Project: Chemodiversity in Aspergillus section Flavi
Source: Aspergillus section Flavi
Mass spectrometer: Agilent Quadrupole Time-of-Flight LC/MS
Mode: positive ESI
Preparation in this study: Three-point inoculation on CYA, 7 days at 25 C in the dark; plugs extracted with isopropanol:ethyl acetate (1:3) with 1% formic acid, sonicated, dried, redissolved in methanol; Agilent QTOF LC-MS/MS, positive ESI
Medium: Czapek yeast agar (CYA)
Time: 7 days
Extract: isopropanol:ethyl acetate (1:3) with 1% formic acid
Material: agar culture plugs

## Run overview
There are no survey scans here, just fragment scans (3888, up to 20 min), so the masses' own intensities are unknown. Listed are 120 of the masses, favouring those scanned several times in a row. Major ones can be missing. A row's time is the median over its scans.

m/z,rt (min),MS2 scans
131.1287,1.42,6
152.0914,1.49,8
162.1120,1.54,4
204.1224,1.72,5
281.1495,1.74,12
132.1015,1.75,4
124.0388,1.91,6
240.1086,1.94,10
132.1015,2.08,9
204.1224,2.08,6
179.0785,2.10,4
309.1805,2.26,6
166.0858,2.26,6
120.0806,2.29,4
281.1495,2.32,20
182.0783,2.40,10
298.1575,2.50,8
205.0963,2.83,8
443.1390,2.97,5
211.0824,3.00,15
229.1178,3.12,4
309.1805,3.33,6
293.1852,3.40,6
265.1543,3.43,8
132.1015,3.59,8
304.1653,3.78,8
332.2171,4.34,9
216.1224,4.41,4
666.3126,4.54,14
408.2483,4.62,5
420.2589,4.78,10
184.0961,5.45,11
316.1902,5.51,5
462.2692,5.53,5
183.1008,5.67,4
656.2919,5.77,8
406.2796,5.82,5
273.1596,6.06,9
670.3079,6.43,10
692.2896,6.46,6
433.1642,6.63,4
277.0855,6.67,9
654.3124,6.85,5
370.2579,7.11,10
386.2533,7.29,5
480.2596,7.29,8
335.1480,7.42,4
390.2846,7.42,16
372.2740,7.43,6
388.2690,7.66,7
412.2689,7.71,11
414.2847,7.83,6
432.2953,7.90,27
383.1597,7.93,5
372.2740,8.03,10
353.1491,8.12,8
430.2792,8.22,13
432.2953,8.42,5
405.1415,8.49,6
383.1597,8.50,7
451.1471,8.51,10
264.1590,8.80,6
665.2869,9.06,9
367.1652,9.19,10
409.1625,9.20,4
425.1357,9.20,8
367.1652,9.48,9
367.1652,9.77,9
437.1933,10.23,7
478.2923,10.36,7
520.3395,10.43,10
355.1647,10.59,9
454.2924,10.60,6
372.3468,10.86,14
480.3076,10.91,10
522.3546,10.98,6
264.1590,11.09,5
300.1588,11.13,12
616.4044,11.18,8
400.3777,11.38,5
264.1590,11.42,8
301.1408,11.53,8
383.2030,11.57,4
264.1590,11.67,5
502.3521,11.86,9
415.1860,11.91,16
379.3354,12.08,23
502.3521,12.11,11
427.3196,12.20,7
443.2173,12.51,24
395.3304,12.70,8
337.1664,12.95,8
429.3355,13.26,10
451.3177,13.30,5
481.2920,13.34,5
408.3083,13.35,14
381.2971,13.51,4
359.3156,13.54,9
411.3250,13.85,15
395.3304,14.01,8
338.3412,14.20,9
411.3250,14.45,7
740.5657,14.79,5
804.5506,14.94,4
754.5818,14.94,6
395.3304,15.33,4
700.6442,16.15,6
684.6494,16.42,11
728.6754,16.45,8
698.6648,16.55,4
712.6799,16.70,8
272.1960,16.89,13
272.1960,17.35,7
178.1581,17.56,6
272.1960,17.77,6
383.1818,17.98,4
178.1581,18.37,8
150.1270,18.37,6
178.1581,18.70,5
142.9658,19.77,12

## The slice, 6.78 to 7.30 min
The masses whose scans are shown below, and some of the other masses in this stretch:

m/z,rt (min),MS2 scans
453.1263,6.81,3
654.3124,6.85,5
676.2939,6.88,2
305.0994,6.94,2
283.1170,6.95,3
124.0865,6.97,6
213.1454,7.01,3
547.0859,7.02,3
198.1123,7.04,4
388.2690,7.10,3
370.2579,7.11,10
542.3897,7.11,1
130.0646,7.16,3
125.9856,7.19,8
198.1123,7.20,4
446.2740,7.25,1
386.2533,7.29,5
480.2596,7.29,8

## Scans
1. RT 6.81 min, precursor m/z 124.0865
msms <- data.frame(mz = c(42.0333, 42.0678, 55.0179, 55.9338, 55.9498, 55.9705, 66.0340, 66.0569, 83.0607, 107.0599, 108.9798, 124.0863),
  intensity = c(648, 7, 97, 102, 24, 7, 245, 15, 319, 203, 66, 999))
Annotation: The ion is C6H10N3+. Estimated probability 1.00.
Peaks:
42.0333 = C2H4N+ loss of C4H6N2
66.0340 = C4H4N+ loss of C2H6N2
83.0607 = C4H7N2+ loss of C2H3N
107.0599 = C6H7N2+ loss of NH3
124.0863 = C6H10N3+ (precursor)

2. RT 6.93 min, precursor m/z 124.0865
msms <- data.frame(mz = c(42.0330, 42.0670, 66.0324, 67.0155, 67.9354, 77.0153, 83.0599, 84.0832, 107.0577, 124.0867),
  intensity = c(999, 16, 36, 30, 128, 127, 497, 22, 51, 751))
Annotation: The ion is C6H10N3+. Estimated probability 1.00.
Peaks:
42.0330 = C2H4N+ loss of C4H6N2
83.0599 = C4H7N2+ loss of C2H3N
124.0867 = C6H10N3+ (precursor)

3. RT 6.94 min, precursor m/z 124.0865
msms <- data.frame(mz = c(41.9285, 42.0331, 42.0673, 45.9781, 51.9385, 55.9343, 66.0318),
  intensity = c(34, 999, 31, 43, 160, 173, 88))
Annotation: Ion C6H10N3+, likely [M+H]+ of C6H9N3; structure open. A better scan would help confirm this. Estimated probability 0.83.
Peaks:
42.0331 = C2H4N+ loss of C4H6N2
Chance of each structure for C6H9N3 [M+H]+:
32% 2-amino-4,6-dimethylpyrimidine, Cc1cc(C)nc(N)n1
6% 2,5-dimethylpyrimidin-4-amine, Cc1ncc(C)c(N)n1
5% benzene-1,3,5-triamine, Nc1cc(N)cc(N)c1
57% other

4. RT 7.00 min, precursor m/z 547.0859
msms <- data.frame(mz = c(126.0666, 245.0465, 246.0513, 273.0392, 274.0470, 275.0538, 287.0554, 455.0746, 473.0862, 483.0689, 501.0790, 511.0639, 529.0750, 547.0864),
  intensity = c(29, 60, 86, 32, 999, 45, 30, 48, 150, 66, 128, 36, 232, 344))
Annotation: The ion is C28H19O12+. Estimated probability 1.00. Likely class: Naphthopyrans.
Peaks:
274.0470 = C14H10O6+•
275.0538 = C14H11O6+
455.0746 = C26H15O8+ loss of C2H4O4
473.0862 = C26H17O9+ loss of C2H2O3
483.0689 = C27H15O9+ loss of CH2O2 + H2O
501.0790 = C27H17O10+ loss of CH2O2
529.0750 = C28H17O11+ loss of H2O
547.0864 = C28H19O12+ (precursor)

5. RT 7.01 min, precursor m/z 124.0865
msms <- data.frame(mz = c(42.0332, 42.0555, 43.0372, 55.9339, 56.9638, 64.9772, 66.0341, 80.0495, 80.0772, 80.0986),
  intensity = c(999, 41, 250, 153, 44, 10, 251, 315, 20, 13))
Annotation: Ion C6H10N3+, likely [M+H]+ of C6H9N3; structure open. Estimated probability 0.91.
Peaks:
42.0332 = C2H4N+ loss of C4H6N2
66.0341 = C4H4N+ loss of C2H6N2
80.0495 = C5H6N+ loss of CH4N2
Chance of each structure for C6H9N3 [M+H]+:
17% 2,4,6-trimethyl-1,3,5-triazine, Cc1nc(C)nc(C)n1
5% 2-amino-4,6-dimethylpyrimidine, Cc1cc(C)nc(N)n1
4% Cyanomethine, Cc1cc(N)nc(C)n1
74% other

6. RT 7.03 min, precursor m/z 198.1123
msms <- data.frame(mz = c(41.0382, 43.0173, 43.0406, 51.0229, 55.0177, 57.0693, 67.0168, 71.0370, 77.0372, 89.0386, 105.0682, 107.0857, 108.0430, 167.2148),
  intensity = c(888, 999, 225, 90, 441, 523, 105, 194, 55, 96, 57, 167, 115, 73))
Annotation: Ion C10H16NO3+, likely [M+H]+ of C10H15NO3; structure open. Estimated probability 0.71.
Peaks:
41.0382 = C3H5+ loss of C7H11NO3
43.0173 = C2H3O+ loss of C8H13NO2
51.0229 = C4H3+ loss of C6H13NO3
55.0177 = C3H3O+ loss of C7H13NO2
57.0693 = C4H9+ loss of C6H7NO3
67.0168 = C4H3O+ loss of C6H13NO2
89.0386 = C7H5+
107.0857 = C8H11+ loss of C2H5NO3

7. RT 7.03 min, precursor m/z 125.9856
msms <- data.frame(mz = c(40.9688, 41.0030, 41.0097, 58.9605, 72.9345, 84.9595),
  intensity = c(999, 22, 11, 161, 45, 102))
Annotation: Reads as inorganic or metal-containing ion. A better scan would help confirm this. Estimated probability 0.78.

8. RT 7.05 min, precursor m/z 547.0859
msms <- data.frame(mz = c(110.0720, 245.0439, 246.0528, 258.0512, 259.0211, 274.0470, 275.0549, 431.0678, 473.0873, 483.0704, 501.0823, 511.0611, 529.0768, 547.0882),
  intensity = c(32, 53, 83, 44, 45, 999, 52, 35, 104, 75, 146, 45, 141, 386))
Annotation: The ion is C28H19O12+. Estimated probability 1.00. Likely class: Naphthopyrans.
Peaks:
245.0439 = C13H9O5+
274.0470 = C14H10O6+•
275.0549 = C14H11O6+
473.0873 = C26H17O9+ loss of C2H2O3
483.0704 = C27H15O9+ loss of CH2O2 + H2O
501.0823 = C27H17O10+ loss of CH2O2
529.0768 = C28H17O11+ loss of H2O
547.0882 = C28H19O12+ (precursor)

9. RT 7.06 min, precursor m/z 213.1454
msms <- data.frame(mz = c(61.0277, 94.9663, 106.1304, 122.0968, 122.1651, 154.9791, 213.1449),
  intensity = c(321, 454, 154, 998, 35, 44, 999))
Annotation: Low-mass fragments fit 61.0277 C2H5O2+. No confident formula. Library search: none.

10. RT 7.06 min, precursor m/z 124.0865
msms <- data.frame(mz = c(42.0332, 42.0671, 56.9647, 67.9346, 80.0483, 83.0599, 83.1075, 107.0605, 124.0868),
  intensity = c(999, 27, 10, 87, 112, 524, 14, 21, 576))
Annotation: The ion is C6H10N3+. Estimated probability 1.00.
Peaks:
42.0332 = C2H4N+ loss of C4H6N2
80.0483 = C5H6N+ loss of CH4N2
83.0599 = C4H7N2+ loss of C2H3N
124.0868 = C6H10N3+ (precursor)

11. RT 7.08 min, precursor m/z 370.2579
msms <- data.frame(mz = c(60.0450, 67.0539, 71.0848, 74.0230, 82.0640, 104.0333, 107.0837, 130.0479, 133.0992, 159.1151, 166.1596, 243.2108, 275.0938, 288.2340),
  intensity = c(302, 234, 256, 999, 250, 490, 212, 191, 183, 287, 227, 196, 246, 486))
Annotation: The ion is C20H36NO5+. Estimated probability 0.93.
Peaks:
60.0450 = C2H6NO+
67.0539 = C5H7+
71.0848 = C5H11+
74.0230 = C2H4NO2+
82.0640 = C5H8N+
104.0333 = C3H6NO3+
243.2108 = C18H27+

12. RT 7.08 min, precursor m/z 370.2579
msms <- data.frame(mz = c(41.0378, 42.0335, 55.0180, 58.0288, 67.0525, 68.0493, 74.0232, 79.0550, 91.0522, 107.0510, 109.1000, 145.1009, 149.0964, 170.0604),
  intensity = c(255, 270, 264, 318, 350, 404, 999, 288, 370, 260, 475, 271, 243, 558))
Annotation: The ion is C20H36NO5+. Estimated probability 0.96.
Peaks:
41.0378 = C3H5+
42.0335 = C2H4N+
55.0180 = C3H3O+
58.0288 = C2H4NO+
68.0493 = C4H6N+
74.0232 = C2H4NO2+
79.0550 = C6H7+
109.1000 = C8H13+
145.1009 = C11H13+
149.0964 = C10H13O+
170.0604 = C11H8NO+

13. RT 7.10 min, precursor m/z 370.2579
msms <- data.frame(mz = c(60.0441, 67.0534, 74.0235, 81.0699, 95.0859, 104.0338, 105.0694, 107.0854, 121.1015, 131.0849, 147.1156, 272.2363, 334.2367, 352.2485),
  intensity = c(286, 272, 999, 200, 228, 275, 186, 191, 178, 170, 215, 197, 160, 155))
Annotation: The ion is C20H36NO5+. Estimated probability 1.00.
Peaks:
60.0441 = C2H6NO+
67.0534 = C5H7+
74.0235 = C2H4NO2+
81.0699 = C6H9+
95.0859 = C7H11+
104.0338 = C3H6NO3+
105.0694 = C8H9+
107.0854 = C8H11+
121.1015 = C9H13+
131.0849 = C10H11+
147.1156 = C11H15+
272.2363 = C19H30N+
334.2367 = C20H32NO3+ loss of 2 H2O
352.2485 = C20H34NO4+ loss of H2O

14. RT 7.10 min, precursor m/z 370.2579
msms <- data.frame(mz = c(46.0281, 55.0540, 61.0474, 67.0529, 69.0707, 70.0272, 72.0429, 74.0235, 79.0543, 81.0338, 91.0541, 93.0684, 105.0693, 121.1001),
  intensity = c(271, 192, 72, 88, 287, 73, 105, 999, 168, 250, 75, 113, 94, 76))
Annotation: The ion is C20H36NO5+. Estimated probability 0.96.
Peaks:
46.0281 = CH4NO+
55.0540 = C4H7+
74.0235 = C2H4NO2+
79.0543 = C6H7+
81.0338 = C5H5O+
91.0541 = C7H7+
105.0693 = C8H9+
121.1001 = C9H13+

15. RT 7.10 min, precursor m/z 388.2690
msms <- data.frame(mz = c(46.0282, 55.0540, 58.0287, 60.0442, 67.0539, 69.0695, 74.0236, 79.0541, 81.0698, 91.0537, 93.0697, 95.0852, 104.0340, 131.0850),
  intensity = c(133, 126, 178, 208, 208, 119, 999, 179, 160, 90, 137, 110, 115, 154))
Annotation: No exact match. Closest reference: 4-acetyloxy-2-amino-3,5,14-trihydroxyicos-6-enoic acid, CCCCCCC(O)CCCCCCC=CC(O)C(OC(C)=O)C(O)C(N)C(=O)O ([M+H-H2O]+ 414.2850), shifted by -26.0157 (-C2H2). Ion formula C20H38NO6+. Treat the relationship as a lead only.
Peaks:
46.0282 = CH4NO+
55.0540 = C4H7+
58.0287 = C2H4NO+
60.0442 = C2H6NO+
67.0539 = C5H7+
69.0695 = C5H9+
74.0236 = C2H4NO2+
79.0541 = C6H7+
81.0698 = C6H9+
91.0537 = C7H7+
93.0697 = C7H9+
95.0852 = C7H11+
104.0340 = C3H6NO3+
131.0850 = C10H11+

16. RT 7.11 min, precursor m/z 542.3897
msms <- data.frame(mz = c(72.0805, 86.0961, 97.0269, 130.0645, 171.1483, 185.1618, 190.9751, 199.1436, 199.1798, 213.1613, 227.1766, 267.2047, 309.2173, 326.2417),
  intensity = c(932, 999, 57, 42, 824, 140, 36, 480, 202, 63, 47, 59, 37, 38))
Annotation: Ion C27H52N5O6+, likely [M+H]+ of C27H51N5O6; structure open. Estimated probability 0.97. Likely class: Carboxylic acids and derivatives.
Peaks:
72.0805 = C4H10N+
86.0961 = C5H12N+
130.0645 = C9H8N+
171.1483 = C9H19N2O+
199.1436 = C10H19N2O2+
199.1798 = C11H23N2O+

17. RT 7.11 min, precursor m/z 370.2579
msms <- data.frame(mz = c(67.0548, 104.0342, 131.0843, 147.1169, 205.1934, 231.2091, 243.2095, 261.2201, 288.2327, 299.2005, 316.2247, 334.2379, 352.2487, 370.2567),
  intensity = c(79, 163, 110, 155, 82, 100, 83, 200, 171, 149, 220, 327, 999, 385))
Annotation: The ion is C20H36NO5+. Estimated probability 0.99.
Peaks:
67.0548 = C5H7+
104.0342 = C3H6NO3+
131.0843 = C10H11+
147.1169 = C11H15+
231.2091 = C17H27+ loss of C3H9NO5
243.2095 = C18H27+
261.2201 = C18H29O+ loss of C2H7NO4
288.2327 = C19H30NO+
299.2005 = C20H27O2+
334.2379 = C20H32NO3+ loss of 2 H2O
352.2487 = C20H34NO4+ loss of H2O
370.2567 = C20H36NO5+ (precursor)

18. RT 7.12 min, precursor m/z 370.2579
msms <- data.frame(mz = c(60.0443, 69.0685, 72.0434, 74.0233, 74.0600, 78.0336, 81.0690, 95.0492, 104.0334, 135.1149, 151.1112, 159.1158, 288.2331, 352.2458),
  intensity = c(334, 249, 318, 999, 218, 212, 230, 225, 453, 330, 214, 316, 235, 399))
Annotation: The ion is C20H36NO5+. Estimated probability 0.99.
Peaks:
60.0443 = C2H6NO+
72.0434 = C3H6NO+
74.0233 = C2H4NO2+
74.0600 = C3H8NO+
78.0336 = C5H4N+
81.0690 = C6H9+
95.0492 = C6H7O+
104.0334 = C3H6NO3+
151.1112 = C10H15O+
159.1158 = C12H15+
352.2458 = C20H34NO4+ loss of H2O

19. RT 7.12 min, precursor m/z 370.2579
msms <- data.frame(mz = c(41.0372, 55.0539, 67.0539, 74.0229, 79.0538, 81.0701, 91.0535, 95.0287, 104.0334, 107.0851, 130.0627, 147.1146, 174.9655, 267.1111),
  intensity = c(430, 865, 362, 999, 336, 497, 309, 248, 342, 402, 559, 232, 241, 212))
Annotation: The ion is C20H36NO5+. Estimated probability 0.97.
Peaks:
55.0539 = C4H7+
67.0539 = C5H7+
74.0229 = C2H4NO2+
79.0538 = C6H7+
81.0701 = C6H9+
91.0535 = C7H7+
104.0334 = C3H6NO3+
107.0851 = C8H11+

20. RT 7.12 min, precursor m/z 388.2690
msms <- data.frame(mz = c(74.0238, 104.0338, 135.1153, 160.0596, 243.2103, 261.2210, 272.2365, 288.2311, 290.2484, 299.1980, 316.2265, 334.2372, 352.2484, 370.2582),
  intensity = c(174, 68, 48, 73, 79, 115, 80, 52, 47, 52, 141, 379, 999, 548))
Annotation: Ion C20H38NO6+, likely [M+H]+ of C20H37NO6; structure open. Estimated probability 0.96.
Peaks:
74.0238 = C2H4NO2+
104.0338 = C3H6NO3+
160.0596 = C6H10NO4+
243.2103 = C18H27+
261.2210 = C18H29O+
272.2365 = C19H30N+
288.2311 = C19H30NO+
290.2484 = C19H32NO+
316.2265 = C20H30NO2+
334.2372 = C20H32NO3+ loss of 3 H2O
352.2484 = C20H34NO4+ loss of 2 H2O
370.2582 = C20H36NO5+ loss of H2O

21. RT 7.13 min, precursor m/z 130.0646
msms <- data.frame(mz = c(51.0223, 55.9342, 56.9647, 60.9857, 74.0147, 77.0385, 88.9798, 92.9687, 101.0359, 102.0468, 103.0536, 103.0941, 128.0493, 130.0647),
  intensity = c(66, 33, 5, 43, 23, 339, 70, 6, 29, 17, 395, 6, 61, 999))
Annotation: The ion is C9H8N+. Estimated probability 1.00.
Peaks:
51.0223 = C4H3+ loss of C5H5N
77.0385 = C6H5+ loss of C3H3N
103.0536 = C8H7+ loss of HCN
130.0647 = C9H8N+ (precursor)

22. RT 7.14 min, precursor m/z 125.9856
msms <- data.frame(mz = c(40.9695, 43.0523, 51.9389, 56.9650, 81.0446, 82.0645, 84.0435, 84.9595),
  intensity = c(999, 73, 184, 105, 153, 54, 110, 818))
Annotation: Reads as inorganic or metal-containing ion. Estimated probability 0.80.

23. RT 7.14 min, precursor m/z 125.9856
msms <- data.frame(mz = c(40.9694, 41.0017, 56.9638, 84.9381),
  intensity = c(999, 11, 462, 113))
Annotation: Reads as inorganic or metal-containing ion. A better scan would help confirm this. Estimated probability 0.78.

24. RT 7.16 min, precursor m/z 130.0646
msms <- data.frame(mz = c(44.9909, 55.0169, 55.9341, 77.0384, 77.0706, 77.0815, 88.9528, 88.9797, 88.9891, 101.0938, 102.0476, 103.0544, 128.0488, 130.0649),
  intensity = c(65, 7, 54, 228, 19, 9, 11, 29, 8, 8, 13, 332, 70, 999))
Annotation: The ion is C9H8N+. Estimated probability 0.96. Likely class: Isoquinolines and derivatives. A better scan would help confirm this.
Peaks:
77.0384 = C6H5+ loss of C3H3N
103.0544 = C8H7+ loss of HCN
130.0649 = C9H8N+ (precursor)

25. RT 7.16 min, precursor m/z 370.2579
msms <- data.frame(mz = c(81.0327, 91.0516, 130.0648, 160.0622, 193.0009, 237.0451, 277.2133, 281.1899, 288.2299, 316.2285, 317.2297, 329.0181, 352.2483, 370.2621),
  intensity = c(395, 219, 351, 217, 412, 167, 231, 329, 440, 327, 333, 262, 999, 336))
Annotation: Best ion formula, uncertain: C20H36NO5+. Estimated probability 0.89.
Peaks:
81.0327 = C5H5O+
130.0648 = C9H8N+
281.1899 = C20H25O+
352.2483 = C20H34NO4+ loss of H2O
370.2621 = C20H36NO5+ (precursor)

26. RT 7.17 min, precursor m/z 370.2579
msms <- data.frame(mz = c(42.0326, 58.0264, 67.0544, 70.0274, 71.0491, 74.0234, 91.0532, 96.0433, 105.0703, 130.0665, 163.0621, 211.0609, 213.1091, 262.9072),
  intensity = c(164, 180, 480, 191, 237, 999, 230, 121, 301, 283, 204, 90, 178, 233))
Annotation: The ion is C20H36NO5+. Estimated probability 0.94.
Peaks:
67.0544 = C5H7+
71.0491 = C4H7O+
74.0234 = C2H4NO2+
91.0532 = C7H7+
96.0433 = C5H6NO+
105.0703 = C8H9+
163.0621 = C9H9NO2+•

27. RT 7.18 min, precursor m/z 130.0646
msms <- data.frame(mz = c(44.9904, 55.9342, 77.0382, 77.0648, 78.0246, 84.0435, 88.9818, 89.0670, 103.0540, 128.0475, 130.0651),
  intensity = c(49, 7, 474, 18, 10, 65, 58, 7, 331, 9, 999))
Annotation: The ion is C9H8N+. Estimated probability 1.00.
Peaks:
77.0382 = C6H5+ loss of C3H3N
103.0540 = C8H7+ loss of HCN
130.0651 = C9H8N+ (precursor)

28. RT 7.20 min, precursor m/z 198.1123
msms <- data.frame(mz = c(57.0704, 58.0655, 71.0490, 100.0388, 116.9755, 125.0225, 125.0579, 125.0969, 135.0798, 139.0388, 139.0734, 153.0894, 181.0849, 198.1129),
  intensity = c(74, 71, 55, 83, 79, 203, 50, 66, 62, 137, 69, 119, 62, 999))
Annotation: Best ion formula, uncertain: C10H16NO3+. Estimated probability 0.85.
Peaks:
57.0704 = C4H9+ loss of C6H7NO3
58.0655 = C3H8N+ loss of C7H8O3
71.0490 = C4H7O+ loss of C6H9NO2
100.0388 = C4H6NO2+ loss of C6H10O
125.0225 = C6H5O3+ loss of C4H11N
135.0798 = C9H11O+ loss of CH5NO2
139.0388 = C7H7O3+ loss of C3H9N
181.0849 = C10H13O3+ loss of NH3
198.1129 = C10H16NO3+ (precursor)

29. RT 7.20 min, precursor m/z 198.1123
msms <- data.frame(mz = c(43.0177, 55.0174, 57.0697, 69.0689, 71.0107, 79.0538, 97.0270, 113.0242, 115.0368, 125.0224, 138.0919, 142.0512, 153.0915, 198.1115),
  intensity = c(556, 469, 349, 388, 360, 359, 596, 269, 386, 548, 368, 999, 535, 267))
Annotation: Ion C10H16NO3+, likely [M+H]+ of C10H15NO3; structure open. Estimated probability 0.76.
Peaks:
43.0177 = C2H3O+ loss of C8H13NO2
55.0174 = C3H3O+ loss of C7H13NO2
57.0697 = C4H9+ loss of C6H7NO3
69.0689 = C5H9+ loss of C5H7NO3
79.0538 = C6H7+ loss of C4H9NO3
125.0224 = C6H5O3+ loss of C4H11N
138.0919 = C8H12NO+ loss of C2H4O2
153.0915 = C9H13O2+ loss of CH3NO
198.1115 = C10H16NO3+ (precursor)

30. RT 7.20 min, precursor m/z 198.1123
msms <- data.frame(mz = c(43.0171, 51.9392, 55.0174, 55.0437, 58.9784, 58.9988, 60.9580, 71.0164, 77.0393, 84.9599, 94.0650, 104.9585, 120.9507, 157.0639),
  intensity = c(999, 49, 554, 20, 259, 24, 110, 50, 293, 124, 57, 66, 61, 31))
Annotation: The ion is C10H16NO3+. Estimated probability 0.96.
Peaks:
43.0171 = C2H3O+ loss of C8H13NO2
55.0174 = C3H3O+ loss of C7H13NO2
77.0393 = C6H5+ loss of C4H11NO3
94.0650 = C6H8N+ loss of C4H8O3

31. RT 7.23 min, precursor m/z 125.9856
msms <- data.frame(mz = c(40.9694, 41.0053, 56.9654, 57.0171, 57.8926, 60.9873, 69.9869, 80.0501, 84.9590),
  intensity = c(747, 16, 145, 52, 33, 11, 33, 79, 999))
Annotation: Reads as inorganic or metal-containing ion. Estimated probability 0.80.

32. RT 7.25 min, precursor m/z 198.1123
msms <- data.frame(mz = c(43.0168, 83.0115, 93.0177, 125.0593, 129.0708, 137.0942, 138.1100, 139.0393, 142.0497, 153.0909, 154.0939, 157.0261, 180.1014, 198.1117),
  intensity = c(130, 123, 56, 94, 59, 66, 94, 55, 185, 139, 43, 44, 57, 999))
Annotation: Best ion formula, uncertain: C10H16NO3+. Estimated probability 0.79.
Peaks:
43.0168 = C2H3O+ loss of C8H13NO2
125.0593 = C7H9O2+ loss of C3H7NO
139.0393 = C7H7O3+ loss of C3H9N
142.0497 = C6H8NO3+ loss of C4H8
153.0909 = C9H13O2+ loss of CH3NO
180.1014 = C10H14NO2+ loss of H2O
198.1117 = C10H16NO3+ (precursor)
Chance of each structure for C10H15NO3 [M+H]+:
13% Mutanocyclin, CC(=O)C1=C(O)C(CC(C)C)NC1=O
87% other

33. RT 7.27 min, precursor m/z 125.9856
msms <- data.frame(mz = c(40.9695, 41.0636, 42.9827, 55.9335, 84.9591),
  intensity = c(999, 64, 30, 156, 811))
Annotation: Reads as inorganic or metal-containing ion. Estimated probability 0.80.

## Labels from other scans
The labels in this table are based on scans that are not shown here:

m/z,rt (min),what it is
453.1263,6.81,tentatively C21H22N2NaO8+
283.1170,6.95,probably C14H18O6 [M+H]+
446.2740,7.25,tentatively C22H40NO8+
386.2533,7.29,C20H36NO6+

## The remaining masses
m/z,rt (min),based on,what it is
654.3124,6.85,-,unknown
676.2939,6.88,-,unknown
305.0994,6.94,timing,probably [M+Na]+ of the molecule that gives 283.1170 (C14H18O6)
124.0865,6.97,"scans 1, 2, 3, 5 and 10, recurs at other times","probably C6H9N3 [M+H]+ (perhaps background, or a peak's tail)"
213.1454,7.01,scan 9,unknown
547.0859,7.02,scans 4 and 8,C28H19O12+
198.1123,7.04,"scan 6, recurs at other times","probably C10H15NO3 [M+H]+ (perhaps background, or a peak's tail)"
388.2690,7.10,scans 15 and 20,probably C20H37NO6 [M+H]+
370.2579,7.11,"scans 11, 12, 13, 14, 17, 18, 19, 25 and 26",C20H36NO5+
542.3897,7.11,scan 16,probably C27H51N5O6 [M+H]+
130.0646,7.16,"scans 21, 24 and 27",C9H8N+
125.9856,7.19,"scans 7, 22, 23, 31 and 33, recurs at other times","probably an inorganic or metal-containing ion (perhaps background, or a peak's tail)"
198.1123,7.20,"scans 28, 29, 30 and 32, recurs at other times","probably C10H15NO3 [M+H]+ (perhaps background, or a peak's tail)"
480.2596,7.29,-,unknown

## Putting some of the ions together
- At 6.95 min, 2 masses probably come from one molecule, C14H18O6: 283.1170 [M+H]+ and 305.0994 [M+Na]+.